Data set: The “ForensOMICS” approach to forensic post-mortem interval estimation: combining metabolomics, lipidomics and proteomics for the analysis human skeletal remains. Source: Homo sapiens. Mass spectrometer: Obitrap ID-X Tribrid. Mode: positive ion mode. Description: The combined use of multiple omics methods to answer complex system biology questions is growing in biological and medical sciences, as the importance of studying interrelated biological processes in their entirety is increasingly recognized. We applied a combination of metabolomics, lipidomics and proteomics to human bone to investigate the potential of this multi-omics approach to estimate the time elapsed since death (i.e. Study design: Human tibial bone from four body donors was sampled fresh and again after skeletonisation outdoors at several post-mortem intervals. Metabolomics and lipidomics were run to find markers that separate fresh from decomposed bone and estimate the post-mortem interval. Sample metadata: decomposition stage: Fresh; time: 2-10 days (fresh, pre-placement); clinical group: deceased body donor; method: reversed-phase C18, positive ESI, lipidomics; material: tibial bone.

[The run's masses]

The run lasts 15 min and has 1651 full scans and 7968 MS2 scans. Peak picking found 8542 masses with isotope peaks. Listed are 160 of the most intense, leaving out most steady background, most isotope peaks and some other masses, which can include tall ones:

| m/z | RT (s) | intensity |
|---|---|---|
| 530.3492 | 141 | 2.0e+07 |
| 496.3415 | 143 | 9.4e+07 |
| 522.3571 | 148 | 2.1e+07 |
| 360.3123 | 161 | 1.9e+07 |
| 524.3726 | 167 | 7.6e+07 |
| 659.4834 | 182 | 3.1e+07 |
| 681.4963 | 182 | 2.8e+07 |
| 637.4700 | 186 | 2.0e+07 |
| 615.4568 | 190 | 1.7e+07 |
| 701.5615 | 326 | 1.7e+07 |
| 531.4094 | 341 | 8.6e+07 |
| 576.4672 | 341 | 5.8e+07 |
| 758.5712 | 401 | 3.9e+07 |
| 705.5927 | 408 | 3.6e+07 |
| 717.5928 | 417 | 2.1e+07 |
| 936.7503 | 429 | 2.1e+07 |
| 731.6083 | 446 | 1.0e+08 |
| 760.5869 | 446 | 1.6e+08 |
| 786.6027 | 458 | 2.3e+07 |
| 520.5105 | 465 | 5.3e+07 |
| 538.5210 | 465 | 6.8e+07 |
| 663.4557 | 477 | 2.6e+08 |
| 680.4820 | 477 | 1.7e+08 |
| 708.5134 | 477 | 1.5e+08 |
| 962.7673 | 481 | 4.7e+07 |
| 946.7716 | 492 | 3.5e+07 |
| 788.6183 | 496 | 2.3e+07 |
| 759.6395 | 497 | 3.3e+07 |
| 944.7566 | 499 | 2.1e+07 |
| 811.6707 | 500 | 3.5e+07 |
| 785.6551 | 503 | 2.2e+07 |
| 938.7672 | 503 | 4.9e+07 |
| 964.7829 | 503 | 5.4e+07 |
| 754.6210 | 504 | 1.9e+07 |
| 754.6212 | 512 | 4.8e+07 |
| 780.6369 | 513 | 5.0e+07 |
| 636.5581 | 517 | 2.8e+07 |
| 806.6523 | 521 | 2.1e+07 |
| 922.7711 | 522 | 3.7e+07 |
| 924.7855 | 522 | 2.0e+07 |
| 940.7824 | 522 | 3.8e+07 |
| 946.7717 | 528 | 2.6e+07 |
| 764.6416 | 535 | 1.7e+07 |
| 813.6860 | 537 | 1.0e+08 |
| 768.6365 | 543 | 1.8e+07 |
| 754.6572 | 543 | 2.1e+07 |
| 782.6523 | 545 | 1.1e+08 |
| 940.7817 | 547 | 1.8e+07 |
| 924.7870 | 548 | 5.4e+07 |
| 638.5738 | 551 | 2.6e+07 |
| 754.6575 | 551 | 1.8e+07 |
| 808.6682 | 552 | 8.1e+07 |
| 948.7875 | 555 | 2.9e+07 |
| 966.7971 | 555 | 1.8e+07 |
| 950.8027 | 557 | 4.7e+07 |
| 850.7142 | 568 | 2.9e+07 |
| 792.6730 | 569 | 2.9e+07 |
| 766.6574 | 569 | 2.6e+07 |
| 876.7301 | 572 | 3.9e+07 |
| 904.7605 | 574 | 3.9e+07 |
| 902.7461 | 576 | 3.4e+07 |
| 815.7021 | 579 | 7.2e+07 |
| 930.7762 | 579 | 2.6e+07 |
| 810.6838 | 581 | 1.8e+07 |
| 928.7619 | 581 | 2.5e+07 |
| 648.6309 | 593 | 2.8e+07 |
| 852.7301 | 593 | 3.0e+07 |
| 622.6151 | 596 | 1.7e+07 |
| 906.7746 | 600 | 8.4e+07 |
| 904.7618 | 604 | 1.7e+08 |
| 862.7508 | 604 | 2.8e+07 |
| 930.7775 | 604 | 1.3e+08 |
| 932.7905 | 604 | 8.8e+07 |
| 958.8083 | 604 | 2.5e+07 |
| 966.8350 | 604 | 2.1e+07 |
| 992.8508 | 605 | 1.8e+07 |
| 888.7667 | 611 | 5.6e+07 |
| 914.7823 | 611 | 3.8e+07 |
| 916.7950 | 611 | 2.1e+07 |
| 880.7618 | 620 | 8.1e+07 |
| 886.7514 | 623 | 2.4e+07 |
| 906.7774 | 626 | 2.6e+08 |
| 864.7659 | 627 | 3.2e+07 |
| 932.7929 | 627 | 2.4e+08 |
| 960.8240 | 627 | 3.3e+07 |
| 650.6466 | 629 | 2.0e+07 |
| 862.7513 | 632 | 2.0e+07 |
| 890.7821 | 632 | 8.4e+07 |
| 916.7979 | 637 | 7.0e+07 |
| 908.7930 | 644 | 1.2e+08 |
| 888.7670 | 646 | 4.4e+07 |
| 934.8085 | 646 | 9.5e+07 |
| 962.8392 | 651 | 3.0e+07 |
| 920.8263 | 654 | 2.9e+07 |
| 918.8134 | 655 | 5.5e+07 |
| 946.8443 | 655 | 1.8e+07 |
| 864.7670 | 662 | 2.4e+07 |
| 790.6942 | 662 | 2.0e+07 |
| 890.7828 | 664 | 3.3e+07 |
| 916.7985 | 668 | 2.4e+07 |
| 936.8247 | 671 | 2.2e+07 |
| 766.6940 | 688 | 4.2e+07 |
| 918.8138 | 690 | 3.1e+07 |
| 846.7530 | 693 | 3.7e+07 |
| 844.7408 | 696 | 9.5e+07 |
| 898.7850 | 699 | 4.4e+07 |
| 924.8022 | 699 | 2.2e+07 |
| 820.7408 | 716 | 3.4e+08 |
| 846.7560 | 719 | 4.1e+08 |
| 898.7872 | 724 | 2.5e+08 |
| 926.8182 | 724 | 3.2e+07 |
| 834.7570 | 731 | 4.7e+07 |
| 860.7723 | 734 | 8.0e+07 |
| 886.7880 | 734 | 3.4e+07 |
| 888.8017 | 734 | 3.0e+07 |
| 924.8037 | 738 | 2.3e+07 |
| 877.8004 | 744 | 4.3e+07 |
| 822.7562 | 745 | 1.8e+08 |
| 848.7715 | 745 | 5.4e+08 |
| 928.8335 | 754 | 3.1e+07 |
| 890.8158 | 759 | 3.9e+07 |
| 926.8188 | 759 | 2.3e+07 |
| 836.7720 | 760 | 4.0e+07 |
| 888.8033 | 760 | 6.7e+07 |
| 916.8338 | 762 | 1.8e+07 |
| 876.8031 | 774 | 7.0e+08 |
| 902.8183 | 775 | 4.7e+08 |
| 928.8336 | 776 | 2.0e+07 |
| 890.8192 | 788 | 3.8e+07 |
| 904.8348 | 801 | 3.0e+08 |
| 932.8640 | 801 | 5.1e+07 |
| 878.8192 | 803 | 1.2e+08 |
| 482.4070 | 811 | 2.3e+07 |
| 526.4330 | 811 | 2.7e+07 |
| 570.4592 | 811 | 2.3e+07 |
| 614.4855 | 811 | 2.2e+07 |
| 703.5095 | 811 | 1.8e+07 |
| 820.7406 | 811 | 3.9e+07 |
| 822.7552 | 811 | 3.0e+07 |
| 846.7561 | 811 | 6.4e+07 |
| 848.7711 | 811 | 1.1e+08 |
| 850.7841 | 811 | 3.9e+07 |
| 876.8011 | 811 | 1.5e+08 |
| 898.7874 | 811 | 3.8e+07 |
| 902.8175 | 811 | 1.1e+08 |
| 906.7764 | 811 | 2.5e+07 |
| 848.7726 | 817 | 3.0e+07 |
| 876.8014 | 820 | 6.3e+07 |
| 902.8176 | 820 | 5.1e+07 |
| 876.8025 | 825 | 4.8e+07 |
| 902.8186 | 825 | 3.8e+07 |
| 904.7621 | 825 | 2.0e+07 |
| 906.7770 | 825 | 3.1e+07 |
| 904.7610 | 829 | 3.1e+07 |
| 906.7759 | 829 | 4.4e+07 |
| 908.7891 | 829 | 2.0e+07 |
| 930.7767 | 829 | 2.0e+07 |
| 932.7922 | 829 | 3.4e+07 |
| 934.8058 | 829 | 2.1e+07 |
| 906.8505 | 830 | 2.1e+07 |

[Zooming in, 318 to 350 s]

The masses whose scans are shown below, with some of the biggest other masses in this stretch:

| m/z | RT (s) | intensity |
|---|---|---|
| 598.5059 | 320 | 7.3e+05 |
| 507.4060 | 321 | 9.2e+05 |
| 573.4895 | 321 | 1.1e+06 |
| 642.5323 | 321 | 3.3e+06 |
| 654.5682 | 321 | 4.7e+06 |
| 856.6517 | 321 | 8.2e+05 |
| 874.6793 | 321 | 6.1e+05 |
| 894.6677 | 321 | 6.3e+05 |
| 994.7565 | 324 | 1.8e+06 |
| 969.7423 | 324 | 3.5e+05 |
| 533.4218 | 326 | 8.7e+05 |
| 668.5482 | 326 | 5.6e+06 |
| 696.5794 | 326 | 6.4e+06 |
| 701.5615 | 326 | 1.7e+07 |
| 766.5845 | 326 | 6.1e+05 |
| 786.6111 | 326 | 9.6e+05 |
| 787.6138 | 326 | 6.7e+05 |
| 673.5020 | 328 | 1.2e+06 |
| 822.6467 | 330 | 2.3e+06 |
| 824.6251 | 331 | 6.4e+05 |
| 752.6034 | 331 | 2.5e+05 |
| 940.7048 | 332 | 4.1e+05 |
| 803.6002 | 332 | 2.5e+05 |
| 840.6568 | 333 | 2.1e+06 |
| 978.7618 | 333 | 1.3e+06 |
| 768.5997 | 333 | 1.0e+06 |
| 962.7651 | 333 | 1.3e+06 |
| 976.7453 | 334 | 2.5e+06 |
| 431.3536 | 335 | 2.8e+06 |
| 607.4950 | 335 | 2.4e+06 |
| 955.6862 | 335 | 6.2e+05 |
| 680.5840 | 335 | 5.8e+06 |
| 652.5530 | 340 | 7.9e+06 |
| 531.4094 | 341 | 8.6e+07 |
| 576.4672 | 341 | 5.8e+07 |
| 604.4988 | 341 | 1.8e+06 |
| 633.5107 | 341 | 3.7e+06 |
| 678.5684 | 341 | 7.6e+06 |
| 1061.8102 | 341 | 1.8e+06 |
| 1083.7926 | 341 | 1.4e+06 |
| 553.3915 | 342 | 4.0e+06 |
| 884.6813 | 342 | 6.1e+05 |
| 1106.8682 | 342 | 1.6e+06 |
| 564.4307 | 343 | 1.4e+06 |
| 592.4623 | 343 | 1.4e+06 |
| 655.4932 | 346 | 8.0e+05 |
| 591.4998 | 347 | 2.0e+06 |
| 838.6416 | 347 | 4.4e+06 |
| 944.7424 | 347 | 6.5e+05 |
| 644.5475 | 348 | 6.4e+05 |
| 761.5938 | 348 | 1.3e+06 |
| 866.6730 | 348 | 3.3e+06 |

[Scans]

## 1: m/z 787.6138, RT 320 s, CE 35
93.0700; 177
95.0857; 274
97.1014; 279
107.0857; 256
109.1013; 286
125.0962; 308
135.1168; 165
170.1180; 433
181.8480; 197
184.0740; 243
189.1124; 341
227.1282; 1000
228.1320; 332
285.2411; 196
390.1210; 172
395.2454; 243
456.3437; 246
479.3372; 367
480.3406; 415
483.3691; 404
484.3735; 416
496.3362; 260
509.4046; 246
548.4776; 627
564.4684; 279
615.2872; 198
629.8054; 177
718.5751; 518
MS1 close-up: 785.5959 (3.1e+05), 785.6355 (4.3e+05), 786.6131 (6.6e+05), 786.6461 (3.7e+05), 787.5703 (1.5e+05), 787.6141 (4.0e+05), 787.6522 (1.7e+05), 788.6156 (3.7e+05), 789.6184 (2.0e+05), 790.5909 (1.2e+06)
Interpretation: Small ions: 170.1180 C9H16NO2+, 125.0962 C8H13O+, 109.1013 C8H13+, 107.0857 C8H11+, 97.1014 C7H13+, 95.0857 C7H11+, 93.0700 C7H9+. No formula scored well. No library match.

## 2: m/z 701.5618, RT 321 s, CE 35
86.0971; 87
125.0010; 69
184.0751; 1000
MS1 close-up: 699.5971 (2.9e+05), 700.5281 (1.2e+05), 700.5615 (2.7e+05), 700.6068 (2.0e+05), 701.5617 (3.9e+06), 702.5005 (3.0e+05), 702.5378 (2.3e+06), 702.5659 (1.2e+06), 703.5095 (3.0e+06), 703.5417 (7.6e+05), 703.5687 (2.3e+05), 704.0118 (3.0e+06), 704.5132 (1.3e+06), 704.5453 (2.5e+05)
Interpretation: Lipid SM 34:2;O2 (C39H77N2O6P, [M+H]+); chains and positions are not fixed.
Peaks: 184.0751 = C12H10NO+; 86.0971 = C5H12N+

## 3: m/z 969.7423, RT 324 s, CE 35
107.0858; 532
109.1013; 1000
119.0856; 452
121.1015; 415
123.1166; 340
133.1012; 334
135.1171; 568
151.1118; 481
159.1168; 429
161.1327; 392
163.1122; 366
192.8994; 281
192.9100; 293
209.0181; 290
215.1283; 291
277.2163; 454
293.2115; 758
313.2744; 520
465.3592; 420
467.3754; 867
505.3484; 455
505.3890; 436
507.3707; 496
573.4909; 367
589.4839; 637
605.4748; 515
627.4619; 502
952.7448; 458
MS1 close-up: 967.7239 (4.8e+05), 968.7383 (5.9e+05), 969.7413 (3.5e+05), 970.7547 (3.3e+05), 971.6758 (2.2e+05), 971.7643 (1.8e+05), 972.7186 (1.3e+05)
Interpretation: Small ions: 163.1122 C11H15O+, 161.1327 C12H17+, 159.1168 C12H15+, 151.1118 C10H15O+, 133.1012 C10H13+, 123.1166 C9H15+, 119.0856 C9H11+, 109.1013 C8H13+, 107.0858 C8H11+. No formula scored well. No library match.

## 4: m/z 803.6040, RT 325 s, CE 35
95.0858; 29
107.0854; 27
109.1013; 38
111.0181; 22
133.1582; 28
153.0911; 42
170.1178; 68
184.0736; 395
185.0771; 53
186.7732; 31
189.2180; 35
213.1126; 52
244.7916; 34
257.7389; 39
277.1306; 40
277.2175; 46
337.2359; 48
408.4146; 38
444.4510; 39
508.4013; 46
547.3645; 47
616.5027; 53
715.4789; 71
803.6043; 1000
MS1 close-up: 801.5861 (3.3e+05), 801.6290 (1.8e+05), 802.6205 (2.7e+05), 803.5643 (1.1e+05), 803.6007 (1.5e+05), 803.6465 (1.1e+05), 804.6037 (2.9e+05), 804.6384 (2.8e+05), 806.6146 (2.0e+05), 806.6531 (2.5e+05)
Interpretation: Small ions: 170.1178 C9H16NO2+, 109.1013 C8H13+, 107.0854 C8H11+, 95.0858 C7H11+. No formula scored well. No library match. The spectrum may be mixed.

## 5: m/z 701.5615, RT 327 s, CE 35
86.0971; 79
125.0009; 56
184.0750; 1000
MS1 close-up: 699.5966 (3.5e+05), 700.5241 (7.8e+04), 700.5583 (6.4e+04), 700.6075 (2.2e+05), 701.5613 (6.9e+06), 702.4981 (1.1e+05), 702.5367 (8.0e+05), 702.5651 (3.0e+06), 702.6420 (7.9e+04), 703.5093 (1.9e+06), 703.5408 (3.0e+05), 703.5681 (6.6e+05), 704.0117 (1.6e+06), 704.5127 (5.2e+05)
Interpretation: Lipid SM 34:2;O2 (C39H77N2O6P, [M+H]+); chains and positions are not fixed.
Peaks: 184.0750 = C12H10NO+; 125.0009 = C2H6O4P+; 86.0971 = C5H12N+

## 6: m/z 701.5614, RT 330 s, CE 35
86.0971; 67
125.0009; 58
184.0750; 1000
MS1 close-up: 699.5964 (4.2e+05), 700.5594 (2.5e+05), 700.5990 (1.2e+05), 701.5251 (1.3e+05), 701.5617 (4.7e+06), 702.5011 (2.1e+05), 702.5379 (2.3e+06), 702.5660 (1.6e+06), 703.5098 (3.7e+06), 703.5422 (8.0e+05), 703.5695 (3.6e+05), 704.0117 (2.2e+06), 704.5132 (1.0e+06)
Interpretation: Lipid SM 34:2;O2 (C39H77N2O6P, [M+H]+); chains and positions are not fixed.
Peaks: 184.0750 = C12H10NO+; 86.0971 = C5H12N+

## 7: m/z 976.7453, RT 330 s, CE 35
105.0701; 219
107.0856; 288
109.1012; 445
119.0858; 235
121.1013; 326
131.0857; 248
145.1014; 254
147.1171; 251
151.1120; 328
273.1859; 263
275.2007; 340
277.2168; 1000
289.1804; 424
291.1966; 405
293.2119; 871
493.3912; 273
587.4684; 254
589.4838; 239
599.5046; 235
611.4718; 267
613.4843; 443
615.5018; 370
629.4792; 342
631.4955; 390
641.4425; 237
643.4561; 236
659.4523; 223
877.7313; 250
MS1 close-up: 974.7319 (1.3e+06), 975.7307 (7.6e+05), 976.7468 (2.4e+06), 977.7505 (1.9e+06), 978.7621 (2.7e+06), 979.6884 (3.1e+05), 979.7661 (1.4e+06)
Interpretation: Small ions: 151.1120 C10H15O+, 147.1171 C11H15+, 145.1014 C11H13+, 131.0857 C10H11+, 119.0858 C9H11+, 109.1012 C8H13+, 107.0856 C8H11+, 105.0701 C8H9+. No formula scored well. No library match.

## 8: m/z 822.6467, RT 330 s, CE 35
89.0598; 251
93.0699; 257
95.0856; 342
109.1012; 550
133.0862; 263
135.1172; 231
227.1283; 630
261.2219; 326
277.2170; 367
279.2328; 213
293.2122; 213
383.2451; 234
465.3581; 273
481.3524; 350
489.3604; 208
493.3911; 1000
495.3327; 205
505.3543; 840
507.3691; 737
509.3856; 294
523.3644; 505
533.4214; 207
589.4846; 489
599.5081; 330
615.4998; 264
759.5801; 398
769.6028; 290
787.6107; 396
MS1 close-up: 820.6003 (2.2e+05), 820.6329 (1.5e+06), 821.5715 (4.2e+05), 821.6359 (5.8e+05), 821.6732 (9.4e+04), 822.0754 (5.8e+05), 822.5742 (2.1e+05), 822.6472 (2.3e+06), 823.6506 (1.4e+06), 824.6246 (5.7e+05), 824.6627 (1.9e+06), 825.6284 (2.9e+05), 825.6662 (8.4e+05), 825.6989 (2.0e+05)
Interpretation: Precursor loses H2O + NH3 to 787.6107. Small ions: 133.0862 C6H13O3+, 109.1012 C8H13+, 95.0856 C7H11+, 93.0699 C7H9+, 89.0598 C4H9O2+. No formula scored well. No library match.

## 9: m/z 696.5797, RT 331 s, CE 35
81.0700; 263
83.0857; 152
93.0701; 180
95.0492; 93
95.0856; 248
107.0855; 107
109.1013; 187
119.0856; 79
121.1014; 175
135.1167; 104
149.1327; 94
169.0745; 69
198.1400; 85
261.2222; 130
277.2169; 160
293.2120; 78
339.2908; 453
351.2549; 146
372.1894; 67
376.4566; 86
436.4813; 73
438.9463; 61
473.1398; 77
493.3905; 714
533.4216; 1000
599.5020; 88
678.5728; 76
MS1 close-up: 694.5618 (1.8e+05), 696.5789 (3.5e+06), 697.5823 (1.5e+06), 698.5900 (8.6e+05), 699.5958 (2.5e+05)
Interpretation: Ion formula probably C41H78NO7+.
Peaks: 599.5020 = C39H67O4+; 493.3905 = C30H53O5+; 351.2549 = C24H33NO+•; 339.2908 = C21H39O3+; 293.2120 = C18H29O3+; 277.2169 = C18H29O2+; 261.2222 = C18H29O+; 149.1327 = C11H17+; 119.0856 = C9H11+; 109.1013 = C8H13+; 107.0855 = C8H11+; 95.0856 = C7H11+; 95.0492 = C6H7O+; 93.0701 = C7H9+; 83.0857 = C6H11+; 81.0700 = C6H9+

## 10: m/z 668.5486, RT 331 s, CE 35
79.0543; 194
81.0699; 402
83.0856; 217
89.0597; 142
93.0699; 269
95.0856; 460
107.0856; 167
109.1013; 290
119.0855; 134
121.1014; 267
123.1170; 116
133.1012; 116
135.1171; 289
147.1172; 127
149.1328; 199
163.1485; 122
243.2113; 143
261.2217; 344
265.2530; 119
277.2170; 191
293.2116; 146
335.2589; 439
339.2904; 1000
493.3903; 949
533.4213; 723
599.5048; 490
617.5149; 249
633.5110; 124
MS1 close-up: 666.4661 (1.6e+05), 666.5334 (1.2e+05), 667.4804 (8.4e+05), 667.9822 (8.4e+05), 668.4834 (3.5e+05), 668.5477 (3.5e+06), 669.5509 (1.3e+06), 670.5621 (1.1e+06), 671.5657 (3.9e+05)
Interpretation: Ion formula probably C39H74NO7+.
Peaks: 633.5110 = C39H69O6+ loss of H2O + NH3; 493.3903 = C30H53O5+ loss of C9H21NO2; 339.2904 = C21H39O3+; 335.2589 = C21H35O3+; 293.2116 = C18H29O3+; 277.2170 = C18H29O2+; 265.2530 = C18H33O+; 261.2217 = C18H29O+; 243.2113 = C18H27+; 163.1485 = C12H19+; 149.1328 = C11H17+; 147.1172 = C11H15+; 133.1012 = C10H13+; 123.1170 = C9H15+; 119.0855 = C9H11+; 109.1013 = C8H13+; 107.0856 = C8H11+; 95.0856 = C7H11+; 93.0699 = C7H9+; 83.0856 = C6H11+; 81.0699 = C6H9+; 79.0543 = C6H7+

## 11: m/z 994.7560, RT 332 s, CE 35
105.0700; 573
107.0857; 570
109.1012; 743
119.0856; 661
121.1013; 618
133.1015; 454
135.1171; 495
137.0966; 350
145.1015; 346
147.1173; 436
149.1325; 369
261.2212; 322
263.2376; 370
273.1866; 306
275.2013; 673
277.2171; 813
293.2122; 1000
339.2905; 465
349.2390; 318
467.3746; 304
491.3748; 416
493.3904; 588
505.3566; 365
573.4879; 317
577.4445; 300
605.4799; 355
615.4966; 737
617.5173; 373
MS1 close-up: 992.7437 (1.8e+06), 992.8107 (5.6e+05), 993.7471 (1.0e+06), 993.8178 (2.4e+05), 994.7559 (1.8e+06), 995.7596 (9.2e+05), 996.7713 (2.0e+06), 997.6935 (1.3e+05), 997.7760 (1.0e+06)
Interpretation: Small ions: 149.1325 C11H17+, 147.1173 C11H15+, 145.1015 C11H13+, 137.0966 C9H13O+, 133.1015 C10H13+, 119.0856 C9H11+, 109.1012 C8H13+, 107.0857 C8H11+, 105.0700 C8H9+. No formula scored well. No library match.

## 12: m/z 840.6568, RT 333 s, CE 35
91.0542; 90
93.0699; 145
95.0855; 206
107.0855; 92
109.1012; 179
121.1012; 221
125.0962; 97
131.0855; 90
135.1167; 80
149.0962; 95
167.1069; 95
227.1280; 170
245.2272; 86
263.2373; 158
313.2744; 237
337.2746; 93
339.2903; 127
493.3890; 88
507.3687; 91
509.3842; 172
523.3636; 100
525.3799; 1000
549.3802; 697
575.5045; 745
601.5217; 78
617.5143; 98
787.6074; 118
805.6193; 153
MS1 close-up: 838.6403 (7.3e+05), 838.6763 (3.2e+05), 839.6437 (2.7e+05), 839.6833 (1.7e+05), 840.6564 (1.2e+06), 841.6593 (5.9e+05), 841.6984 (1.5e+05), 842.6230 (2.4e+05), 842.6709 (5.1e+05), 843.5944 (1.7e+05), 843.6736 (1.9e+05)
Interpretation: Precursor loses H2O + NH3 to 805.6193. Small ions: 149.0962 C10H13O+, 131.0855 C10H11+, 125.0962 C8H13O+, 109.1012 C8H13+, 107.0855 C8H11+, 95.0855 C7H11+, 93.0699 C7H9+, 91.0542 C7H7+. No formula scored well. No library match.

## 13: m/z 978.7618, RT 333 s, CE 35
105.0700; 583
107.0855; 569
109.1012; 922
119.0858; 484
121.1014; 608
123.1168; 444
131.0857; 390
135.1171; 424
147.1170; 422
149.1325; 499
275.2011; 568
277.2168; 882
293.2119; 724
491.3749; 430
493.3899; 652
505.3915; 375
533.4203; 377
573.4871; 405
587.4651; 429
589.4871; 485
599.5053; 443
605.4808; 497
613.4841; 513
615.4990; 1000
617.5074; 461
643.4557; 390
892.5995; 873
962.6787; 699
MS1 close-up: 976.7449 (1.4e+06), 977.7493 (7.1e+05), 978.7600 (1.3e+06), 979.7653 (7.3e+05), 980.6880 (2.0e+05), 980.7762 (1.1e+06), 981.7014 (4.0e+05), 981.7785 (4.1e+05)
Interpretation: Small ions: 149.1325 C11H17+, 147.1170 C11H15+, 131.0857 C10H11+, 123.1168 C9H15+, 119.0858 C9H11+, 109.1012 C8H13+, 107.0855 C8H11+, 105.0700 C8H9+. No formula scored well. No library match.

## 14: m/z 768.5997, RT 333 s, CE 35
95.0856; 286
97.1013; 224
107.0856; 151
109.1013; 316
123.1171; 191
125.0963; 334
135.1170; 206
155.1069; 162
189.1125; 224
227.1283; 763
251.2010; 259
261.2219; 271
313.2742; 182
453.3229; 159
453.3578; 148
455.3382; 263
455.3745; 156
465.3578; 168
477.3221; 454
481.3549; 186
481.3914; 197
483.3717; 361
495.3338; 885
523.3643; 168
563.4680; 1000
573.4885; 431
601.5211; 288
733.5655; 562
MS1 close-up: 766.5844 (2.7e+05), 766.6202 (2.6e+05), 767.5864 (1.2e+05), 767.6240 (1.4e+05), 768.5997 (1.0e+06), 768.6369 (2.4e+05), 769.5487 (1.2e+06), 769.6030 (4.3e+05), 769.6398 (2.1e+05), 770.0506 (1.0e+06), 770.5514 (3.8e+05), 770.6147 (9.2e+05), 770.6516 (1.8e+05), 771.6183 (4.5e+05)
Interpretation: Small ions: 155.1069 C9H15O2+, 125.0963 C8H13O+, 123.1171 C9H15+, 109.1013 C8H13+, 107.0856 C8H11+, 97.1013 C7H13+, 95.0856 C7H11+. No formula scored well. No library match.

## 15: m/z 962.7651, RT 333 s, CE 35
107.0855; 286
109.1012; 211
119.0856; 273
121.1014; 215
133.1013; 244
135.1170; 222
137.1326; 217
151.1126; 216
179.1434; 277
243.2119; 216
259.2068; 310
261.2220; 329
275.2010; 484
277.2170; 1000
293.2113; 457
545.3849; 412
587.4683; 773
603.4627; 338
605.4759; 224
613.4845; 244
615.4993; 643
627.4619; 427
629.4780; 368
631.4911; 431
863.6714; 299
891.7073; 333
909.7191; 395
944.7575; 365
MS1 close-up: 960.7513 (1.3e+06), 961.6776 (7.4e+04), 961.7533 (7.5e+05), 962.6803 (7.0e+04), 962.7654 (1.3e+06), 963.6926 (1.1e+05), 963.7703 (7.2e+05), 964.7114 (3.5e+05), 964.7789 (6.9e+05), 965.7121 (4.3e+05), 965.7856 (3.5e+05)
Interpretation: Small ions: 137.1326 C10H17+, 133.1013 C10H13+, 119.0856 C9H11+, 109.1012 C8H13+, 107.0855 C8H11+. No formula scored well. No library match.

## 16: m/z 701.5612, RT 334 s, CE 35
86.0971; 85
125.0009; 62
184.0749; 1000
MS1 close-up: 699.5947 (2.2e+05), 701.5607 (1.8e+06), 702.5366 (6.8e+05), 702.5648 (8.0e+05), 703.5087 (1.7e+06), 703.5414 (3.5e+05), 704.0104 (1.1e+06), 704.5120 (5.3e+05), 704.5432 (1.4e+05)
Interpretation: Lipid SM 34:2;O2 (C39H77N2O6P, [M+H]+); chains and positions are not fixed.
Peaks: 184.0749 = C12H10NO+; 125.0009 = C2H6O4P+; 86.0971 = C5H12N+

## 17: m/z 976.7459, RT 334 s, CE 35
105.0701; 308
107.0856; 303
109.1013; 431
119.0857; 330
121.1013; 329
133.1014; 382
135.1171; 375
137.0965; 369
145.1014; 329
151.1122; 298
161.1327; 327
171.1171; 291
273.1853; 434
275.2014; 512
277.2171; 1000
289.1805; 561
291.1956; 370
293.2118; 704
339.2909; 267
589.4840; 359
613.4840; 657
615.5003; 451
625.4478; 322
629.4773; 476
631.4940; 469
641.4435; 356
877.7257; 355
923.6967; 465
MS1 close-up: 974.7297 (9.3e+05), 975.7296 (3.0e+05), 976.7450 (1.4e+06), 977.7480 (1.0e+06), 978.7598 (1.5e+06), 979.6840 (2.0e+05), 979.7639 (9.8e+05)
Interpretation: Small ions: 171.1171 C13H15+, 161.1327 C12H17+, 151.1122 C10H15O+, 145.1014 C11H13+, 137.0965 C9H13O+, 133.1014 C10H13+, 119.0857 C9H11+, 109.1013 C8H13+, 107.0856 C8H11+, 105.0701 C8H9+. No formula scored well. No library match.

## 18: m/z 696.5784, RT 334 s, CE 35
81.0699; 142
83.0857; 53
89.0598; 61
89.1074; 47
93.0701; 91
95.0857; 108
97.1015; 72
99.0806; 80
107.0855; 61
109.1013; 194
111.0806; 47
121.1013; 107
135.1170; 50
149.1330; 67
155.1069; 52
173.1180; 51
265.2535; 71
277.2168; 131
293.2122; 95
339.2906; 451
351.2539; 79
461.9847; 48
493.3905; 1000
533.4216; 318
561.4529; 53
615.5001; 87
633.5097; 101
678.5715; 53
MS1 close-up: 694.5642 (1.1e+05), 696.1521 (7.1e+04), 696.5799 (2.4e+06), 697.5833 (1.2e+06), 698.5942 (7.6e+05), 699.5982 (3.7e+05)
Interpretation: Ion formula probably C41H78NO7+.
Peaks: 633.5097 = C39H69O6+; 615.5001 = C39H67O5+; 493.3905 = C30H53O5+; 351.2539 = C21H35O4+; 339.2906 = C21H39O3+; 293.2122 = C18H29O3+; 277.2168 = C18H29O2+; 265.2535 = C18H33O+; 173.1180 = C9H17O3+; 155.1069 = C9H15O2+; 149.1330 = C11H17+; 111.0806 = C7H11O+; 109.1013 = C8H13+; 107.0855 = C8H11+; 99.0806 = C6H11O+; 97.1015 = C7H13+; 95.0857 = C7H11+; 93.0701 = C7H9+; 83.0857 = C6H11+; 81.0699 = C6H9+

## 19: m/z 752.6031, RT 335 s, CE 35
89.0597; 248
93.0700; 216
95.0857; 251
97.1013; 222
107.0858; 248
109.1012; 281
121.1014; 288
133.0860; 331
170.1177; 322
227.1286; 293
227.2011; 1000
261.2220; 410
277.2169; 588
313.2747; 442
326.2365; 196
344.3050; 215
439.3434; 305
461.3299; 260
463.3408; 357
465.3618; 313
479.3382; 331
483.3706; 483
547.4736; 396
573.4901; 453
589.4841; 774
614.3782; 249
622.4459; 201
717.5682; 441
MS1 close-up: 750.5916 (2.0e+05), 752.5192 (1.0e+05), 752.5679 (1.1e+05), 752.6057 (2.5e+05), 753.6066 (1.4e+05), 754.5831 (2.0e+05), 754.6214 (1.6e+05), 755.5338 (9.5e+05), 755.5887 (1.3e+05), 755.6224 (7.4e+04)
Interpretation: Small ions: 170.1177 C9H16NO2+, 133.0860 C6H13O3+, 109.1012 C8H13+, 107.0858 C8H11+, 97.1013 C7H13+, 95.0857 C7H11+, 93.0700 C7H9+, 89.0597 C4H9O2+. No formula scored well. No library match.

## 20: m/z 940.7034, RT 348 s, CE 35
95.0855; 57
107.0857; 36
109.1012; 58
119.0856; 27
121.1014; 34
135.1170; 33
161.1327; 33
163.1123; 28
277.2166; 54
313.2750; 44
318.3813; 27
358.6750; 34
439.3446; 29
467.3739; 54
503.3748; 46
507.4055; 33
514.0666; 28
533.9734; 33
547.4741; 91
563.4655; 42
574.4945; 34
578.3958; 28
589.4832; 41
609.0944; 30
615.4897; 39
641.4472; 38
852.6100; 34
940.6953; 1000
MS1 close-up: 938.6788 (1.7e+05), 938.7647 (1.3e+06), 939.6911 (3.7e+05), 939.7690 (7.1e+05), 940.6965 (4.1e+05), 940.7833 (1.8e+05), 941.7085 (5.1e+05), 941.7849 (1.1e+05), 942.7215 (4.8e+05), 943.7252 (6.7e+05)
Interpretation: Small ions: 163.1123 C11H15O+, 161.1327 C12H17+, 119.0856 C9H11+, 109.1012 C8H13+, 107.0857 C8H11+, 95.0855 C7H11+. No formula scored well. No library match.

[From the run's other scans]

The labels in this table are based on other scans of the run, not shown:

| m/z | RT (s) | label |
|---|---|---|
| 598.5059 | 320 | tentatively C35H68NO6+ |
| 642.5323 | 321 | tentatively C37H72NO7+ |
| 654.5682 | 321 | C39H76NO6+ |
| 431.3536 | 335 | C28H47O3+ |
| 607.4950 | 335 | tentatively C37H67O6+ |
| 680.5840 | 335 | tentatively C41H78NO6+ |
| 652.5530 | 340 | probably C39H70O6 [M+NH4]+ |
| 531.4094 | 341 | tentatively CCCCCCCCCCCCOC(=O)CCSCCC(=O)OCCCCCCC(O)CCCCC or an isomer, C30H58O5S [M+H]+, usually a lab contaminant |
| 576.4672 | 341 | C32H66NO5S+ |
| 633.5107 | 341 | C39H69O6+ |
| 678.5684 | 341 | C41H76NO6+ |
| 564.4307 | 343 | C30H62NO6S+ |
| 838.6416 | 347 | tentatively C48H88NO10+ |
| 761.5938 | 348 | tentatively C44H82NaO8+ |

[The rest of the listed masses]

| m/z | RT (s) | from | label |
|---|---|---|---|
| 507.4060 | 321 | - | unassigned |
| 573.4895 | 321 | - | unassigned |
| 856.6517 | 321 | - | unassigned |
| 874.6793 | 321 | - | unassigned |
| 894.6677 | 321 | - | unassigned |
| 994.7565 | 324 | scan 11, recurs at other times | unassigned (perhaps background, or a peak's tail) |
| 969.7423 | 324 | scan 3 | unassigned |
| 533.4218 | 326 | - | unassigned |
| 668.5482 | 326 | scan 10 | tentatively C39H74NO7+ |
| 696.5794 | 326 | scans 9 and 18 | tentatively C41H78NO7+ |
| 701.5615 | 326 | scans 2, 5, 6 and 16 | SM 34:2;O2, C39H77N2O6P [M+H]+ |
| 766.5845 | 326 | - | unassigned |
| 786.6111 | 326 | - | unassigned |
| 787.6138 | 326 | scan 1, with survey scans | probably an isotope peak of 786.6111 |
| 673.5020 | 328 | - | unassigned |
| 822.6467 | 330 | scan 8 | unassigned |
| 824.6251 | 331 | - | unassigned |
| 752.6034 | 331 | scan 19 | unassigned |
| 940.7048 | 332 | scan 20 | unassigned |
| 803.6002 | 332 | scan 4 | unassigned |
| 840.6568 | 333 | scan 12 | unassigned |
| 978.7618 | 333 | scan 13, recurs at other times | unassigned (perhaps background, or a peak's tail) |
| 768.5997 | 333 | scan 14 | unassigned |
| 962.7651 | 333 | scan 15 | unassigned |
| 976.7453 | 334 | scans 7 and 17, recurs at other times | unassigned (perhaps background, or a peak's tail) |
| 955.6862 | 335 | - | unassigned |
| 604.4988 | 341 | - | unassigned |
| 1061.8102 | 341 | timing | probably [2M+H]+ of the molecule that gives 531.4094 (tentatively CCCCCCCCCCCCOC(=O)CCSCCC(=O)OCCCCCCC(O)CCCCC or an isomer), usually a lab contaminant |
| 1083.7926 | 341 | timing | probably [2M+Na]+ of the molecule that gives 531.4094 (tentatively CCCCCCCCCCCCOC(=O)CCSCCC(=O)OCCCCCCC(O)CCCCC or an isomer), usually a lab contaminant |
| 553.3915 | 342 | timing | probably [M+Na]+ of the molecule that gives 531.4094 (tentatively CCCCCCCCCCCCOC(=O)CCSCCC(=O)OCCCCCCC(O)CCCCC or an isomer), usually a lab contaminant |
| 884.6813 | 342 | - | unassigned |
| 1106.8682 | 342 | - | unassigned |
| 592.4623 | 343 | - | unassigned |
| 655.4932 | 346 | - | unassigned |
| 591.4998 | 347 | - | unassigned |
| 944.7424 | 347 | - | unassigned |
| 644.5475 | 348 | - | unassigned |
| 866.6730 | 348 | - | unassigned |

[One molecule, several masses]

- At 341 s, 4 masses probably come from one molecule, tentatively CCCCCCCCCCCCOC(=O)CCSCCC(=O)OCCCCCCC(O)CCCCC or an isomer (C30H58O5S), usually a lab contaminant: 531.4094 [M+H]+, 553.3915 [M+Na]+, 1061.8102 [2M+H]+ and 1083.7926 [2M+Na]+.